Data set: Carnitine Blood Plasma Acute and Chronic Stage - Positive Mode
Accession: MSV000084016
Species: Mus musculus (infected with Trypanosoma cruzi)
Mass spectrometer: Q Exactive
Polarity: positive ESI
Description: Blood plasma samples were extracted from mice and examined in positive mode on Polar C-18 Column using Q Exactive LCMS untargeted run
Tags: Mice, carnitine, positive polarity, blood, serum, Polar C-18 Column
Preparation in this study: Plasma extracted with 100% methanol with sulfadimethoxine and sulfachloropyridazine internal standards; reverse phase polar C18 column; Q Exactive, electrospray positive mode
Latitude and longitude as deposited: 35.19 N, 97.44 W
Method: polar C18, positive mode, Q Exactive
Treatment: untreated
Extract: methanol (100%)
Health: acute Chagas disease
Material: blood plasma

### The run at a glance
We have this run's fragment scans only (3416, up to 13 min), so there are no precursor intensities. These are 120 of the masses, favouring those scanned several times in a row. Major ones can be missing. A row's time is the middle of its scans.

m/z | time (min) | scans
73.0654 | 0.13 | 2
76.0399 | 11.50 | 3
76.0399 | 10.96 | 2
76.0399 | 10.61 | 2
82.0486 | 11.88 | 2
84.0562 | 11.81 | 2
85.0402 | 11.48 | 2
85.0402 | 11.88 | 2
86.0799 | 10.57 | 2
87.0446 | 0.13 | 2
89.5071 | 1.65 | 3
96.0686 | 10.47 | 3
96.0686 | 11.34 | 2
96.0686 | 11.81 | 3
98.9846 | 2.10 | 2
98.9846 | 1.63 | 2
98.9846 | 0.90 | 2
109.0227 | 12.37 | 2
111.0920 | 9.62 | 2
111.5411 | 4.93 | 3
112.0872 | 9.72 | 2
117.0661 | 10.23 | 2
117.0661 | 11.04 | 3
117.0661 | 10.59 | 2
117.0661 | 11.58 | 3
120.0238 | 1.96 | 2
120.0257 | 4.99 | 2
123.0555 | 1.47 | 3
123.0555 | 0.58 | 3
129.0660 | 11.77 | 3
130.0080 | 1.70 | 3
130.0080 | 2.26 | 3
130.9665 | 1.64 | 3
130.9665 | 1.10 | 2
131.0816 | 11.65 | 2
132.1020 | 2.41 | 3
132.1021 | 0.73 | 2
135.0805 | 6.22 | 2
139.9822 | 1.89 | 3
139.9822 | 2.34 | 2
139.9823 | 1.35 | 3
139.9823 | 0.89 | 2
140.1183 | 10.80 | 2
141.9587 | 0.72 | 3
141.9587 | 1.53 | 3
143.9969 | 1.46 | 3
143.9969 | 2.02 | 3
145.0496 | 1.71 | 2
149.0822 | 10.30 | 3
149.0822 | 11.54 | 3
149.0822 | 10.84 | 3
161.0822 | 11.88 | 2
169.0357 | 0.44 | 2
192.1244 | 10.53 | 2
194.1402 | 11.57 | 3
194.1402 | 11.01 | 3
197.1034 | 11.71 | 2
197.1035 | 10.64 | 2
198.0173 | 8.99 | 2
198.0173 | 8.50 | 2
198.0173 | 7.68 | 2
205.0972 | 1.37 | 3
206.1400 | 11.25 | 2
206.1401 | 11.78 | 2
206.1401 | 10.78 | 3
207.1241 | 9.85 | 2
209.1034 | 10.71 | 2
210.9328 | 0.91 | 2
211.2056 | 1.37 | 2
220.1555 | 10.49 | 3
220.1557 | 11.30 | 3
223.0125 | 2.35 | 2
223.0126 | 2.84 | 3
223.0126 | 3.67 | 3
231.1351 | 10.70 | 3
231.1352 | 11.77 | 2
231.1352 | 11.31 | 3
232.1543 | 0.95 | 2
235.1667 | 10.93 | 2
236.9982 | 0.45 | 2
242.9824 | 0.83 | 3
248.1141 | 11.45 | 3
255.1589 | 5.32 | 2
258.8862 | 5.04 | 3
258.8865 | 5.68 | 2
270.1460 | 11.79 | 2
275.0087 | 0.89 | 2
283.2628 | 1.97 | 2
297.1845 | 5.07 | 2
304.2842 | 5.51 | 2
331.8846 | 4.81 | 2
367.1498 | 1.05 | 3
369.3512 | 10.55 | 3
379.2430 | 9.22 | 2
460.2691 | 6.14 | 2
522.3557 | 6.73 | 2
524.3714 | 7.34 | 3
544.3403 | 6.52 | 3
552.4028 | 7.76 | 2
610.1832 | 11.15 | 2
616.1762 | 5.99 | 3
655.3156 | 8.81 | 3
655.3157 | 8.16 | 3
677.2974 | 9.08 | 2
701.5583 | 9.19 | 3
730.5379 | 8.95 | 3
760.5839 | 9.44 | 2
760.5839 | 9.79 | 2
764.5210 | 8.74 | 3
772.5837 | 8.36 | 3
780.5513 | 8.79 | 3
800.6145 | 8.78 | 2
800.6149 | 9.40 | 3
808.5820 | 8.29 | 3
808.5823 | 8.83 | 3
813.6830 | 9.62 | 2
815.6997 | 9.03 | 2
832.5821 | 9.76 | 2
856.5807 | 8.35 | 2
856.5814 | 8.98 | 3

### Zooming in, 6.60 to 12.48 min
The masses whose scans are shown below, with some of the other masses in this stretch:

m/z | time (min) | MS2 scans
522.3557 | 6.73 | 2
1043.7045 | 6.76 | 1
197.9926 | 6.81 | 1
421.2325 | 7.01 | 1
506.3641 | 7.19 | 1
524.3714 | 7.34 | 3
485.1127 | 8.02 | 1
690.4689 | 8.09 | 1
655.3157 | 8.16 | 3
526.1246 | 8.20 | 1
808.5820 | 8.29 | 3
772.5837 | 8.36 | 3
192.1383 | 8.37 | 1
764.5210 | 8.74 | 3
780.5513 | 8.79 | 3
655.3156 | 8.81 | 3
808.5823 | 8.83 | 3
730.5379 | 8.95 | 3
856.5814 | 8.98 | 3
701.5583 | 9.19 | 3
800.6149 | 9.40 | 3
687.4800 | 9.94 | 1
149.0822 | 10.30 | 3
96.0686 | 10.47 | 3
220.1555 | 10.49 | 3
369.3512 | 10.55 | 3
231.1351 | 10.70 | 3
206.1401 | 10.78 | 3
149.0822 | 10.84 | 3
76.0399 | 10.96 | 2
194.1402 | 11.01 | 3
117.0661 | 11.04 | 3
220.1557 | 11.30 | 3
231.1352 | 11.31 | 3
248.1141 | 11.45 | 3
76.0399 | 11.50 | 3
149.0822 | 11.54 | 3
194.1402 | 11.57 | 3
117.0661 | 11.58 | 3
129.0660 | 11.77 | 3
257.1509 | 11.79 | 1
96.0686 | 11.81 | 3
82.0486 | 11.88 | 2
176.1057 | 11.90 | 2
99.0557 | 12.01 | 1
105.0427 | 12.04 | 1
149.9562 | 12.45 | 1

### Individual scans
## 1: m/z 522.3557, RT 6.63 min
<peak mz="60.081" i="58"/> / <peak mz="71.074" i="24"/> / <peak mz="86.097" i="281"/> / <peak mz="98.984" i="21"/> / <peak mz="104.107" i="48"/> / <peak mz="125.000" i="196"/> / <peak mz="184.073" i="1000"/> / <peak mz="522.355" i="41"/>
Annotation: Fragments are those of a lysophosphatidylcholine. Mass fits LPC 18:1, C26H52NO7P, as [M+H]+. Double-bond position and branching are not determined.

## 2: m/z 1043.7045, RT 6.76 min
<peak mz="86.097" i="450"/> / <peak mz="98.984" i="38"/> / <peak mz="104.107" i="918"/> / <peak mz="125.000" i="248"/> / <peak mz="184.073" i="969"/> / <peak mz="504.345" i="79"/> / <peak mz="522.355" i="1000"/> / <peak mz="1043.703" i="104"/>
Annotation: Appears at about the same time as scan 1, and together they fit one molecule, C26H52NO7P, as [M+H]+ there and [2M+H]+ here. The ion is then C52H105N2O14P2+.

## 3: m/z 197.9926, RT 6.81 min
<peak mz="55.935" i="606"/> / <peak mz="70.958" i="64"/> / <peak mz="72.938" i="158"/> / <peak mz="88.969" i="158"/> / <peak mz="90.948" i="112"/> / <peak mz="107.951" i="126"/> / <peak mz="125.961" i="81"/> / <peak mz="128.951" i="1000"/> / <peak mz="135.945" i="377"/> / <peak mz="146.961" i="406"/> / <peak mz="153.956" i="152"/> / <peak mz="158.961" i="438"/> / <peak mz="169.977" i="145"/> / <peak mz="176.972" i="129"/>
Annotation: Likely inorganic or metal-containing ion. (p = 0.80)

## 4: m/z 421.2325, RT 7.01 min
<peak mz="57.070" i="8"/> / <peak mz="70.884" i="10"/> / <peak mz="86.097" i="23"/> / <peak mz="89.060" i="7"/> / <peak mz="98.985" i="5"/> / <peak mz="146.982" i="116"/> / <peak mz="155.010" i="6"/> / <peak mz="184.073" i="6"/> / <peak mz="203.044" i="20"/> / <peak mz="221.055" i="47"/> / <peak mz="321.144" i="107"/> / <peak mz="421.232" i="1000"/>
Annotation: Low-mass fragments fit 89.060 C4H9O2+, 86.097 C5H12N+, 57.070 C4H9+. No formula scored well. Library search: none.

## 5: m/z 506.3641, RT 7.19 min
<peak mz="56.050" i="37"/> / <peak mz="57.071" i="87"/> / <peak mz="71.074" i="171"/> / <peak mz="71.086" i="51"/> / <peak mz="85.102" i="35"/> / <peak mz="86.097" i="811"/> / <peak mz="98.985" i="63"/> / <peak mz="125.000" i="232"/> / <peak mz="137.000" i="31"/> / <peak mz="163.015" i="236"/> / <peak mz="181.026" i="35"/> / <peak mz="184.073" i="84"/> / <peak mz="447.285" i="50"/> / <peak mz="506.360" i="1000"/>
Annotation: Low-mass fragments fit 86.097 C5H12N+, 71.086 C5H11+, 57.071 C4H9+. No formula scored well. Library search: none.

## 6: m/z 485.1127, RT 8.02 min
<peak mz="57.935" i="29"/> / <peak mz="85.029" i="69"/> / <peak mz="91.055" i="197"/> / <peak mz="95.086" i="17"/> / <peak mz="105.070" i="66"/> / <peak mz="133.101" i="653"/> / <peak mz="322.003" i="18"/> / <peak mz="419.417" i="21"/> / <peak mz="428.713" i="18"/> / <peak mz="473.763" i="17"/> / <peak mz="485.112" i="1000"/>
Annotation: Best ion formula, uncertain: C23H21F3N2NaO3S+. This ion alone may not settle the call. (p = 0.90)

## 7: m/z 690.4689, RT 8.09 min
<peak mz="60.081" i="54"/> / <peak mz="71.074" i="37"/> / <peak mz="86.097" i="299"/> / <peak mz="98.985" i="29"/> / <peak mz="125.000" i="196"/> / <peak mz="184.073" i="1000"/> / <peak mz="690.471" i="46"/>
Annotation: Low-mass fragments fit 86.097 C5H12N+, 60.081 C3H10N+. Tentative formulas, best first: C36H69NO9P+, score 0.51. If right, neutral C36H68NO9P, [M+H]+. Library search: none.

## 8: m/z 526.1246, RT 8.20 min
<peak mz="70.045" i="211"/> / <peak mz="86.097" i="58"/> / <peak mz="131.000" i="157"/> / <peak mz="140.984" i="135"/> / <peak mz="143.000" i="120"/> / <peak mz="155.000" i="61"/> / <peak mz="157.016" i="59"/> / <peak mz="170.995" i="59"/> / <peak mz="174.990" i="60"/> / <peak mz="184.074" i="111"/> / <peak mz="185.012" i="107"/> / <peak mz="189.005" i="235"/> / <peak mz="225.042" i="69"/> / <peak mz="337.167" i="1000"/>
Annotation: Low-mass fragments fit 86.097 C5H12N+. No formula scored well. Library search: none.

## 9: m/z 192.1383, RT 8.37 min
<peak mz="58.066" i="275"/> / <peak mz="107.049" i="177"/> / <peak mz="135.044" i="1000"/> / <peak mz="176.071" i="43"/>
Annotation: Low-mass fragments fit 107.049 C7H7O+, 58.066 C3H8N+. No formula scored well. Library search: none.

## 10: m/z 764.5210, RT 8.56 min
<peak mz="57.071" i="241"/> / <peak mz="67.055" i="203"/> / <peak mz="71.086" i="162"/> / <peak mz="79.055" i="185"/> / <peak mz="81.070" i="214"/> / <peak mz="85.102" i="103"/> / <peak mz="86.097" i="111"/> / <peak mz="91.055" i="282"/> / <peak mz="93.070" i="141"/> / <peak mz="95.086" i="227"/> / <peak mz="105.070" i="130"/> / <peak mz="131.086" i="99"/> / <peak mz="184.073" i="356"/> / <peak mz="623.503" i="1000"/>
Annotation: Mass differences fit C2H8NO4P to 623.503. Ion formula C43H75NO8P+; adduct and structure open. (p = 1.00) Likely class: Glycerophospholipids.

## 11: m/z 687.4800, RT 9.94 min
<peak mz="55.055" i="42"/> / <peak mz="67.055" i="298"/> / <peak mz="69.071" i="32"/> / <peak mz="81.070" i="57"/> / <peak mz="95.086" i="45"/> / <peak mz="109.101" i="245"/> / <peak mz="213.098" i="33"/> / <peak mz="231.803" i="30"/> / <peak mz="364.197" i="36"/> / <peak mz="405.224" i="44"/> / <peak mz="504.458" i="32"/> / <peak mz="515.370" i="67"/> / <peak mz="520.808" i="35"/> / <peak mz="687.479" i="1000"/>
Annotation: Best ion formula, uncertain: C39H68NaO8+.

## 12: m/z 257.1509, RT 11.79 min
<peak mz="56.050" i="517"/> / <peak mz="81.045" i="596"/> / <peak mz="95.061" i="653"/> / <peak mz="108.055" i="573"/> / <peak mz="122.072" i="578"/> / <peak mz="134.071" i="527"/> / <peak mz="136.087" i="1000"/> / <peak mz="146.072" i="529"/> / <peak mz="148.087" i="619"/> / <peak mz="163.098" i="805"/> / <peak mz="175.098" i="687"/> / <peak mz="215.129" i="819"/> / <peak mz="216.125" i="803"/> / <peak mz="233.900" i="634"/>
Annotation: Best ion formula, uncertain: C13H17N6+. (p = 0.56)

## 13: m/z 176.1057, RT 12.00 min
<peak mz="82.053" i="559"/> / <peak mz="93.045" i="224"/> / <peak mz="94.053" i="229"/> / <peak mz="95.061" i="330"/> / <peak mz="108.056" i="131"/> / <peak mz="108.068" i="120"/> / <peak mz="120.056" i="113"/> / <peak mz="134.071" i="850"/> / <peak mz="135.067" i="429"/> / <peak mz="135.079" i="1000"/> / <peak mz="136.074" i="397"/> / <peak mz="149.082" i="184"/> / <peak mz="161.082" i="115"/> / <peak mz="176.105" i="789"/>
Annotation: Low-mass fragments fit 134.071 C7H8N3+, 120.056 C6H6N3+, 108.056 C5H6N3+. No formula scored well. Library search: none.

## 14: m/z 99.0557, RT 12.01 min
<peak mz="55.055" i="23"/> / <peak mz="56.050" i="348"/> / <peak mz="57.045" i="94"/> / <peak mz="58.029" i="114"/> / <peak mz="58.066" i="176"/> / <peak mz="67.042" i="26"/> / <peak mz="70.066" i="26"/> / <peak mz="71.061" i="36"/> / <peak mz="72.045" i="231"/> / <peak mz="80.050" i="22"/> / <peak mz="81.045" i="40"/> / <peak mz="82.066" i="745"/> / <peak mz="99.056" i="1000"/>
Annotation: Mass differences fit HCN to 72.045, C2H2O to 57.045, HNCO to 56.050. Likely formula C4H6N2O ([M+H]+, ion C4H7N2O+).

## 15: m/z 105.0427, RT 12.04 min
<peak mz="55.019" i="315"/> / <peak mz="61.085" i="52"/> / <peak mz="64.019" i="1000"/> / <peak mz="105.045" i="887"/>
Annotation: Best ion formula, uncertain: C6H5N2+. (p = 0.84)

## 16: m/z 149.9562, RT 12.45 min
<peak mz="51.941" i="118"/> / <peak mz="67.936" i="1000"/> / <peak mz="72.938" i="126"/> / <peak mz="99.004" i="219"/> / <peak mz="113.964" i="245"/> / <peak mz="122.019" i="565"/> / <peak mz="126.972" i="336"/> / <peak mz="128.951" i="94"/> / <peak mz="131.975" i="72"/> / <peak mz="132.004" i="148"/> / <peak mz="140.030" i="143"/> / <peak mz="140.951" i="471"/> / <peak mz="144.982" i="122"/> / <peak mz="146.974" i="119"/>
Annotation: Likely inorganic or metal-containing ion. (p = 0.80)

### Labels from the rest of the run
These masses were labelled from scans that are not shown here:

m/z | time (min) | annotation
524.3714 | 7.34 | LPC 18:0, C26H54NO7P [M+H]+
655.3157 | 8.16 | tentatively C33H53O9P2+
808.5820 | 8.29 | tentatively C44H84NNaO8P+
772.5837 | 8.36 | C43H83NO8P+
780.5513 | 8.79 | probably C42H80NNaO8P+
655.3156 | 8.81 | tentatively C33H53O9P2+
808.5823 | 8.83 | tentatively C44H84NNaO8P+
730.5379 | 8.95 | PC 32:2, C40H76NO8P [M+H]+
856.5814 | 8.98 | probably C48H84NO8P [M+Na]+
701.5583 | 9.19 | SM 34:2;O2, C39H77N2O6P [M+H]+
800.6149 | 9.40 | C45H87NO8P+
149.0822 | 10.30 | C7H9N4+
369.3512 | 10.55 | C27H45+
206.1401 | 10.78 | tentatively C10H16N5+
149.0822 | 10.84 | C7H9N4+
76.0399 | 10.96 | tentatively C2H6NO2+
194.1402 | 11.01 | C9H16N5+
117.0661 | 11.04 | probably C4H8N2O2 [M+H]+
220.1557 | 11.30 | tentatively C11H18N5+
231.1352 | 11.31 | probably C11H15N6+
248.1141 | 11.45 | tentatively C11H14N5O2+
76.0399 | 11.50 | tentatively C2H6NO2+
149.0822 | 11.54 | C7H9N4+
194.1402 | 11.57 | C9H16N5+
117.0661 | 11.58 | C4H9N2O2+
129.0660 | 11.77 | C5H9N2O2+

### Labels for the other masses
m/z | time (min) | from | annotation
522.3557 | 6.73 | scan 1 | LPC 18:1, C26H52NO7P [M+H]+
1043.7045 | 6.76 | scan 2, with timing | probably [2M+H]+ of the molecule that gives 522.3557 (LPC 18:1)
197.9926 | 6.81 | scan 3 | probably an inorganic or metal-containing ion
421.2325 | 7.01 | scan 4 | unassigned
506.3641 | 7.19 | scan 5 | unassigned
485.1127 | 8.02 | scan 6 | tentatively C23H21F3N2NaO3S+
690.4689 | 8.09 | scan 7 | unassigned
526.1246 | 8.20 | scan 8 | unassigned
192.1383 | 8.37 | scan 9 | unassigned
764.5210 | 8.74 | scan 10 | C43H75NO8P+
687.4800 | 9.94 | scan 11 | tentatively C39H68NaO8+
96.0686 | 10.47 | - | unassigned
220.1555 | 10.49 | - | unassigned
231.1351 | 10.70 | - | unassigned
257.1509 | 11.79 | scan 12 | tentatively C13H17N6+
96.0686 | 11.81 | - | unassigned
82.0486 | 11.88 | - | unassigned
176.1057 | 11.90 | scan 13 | unassigned
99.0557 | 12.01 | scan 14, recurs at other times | probably C4H6N2O [M+H]+ (perhaps background, or a peak's tail)
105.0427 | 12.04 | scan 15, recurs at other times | tentatively C6H5N2+ (perhaps background, or a peak's tail)
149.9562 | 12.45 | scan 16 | probably an inorganic or metal-containing ion

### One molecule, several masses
- At 6.73 min, 2 masses probably come from one molecule, LPC 18:1 (C26H52NO7P): 522.3557 [M+H]+ and 1043.7045 [2M+H]+.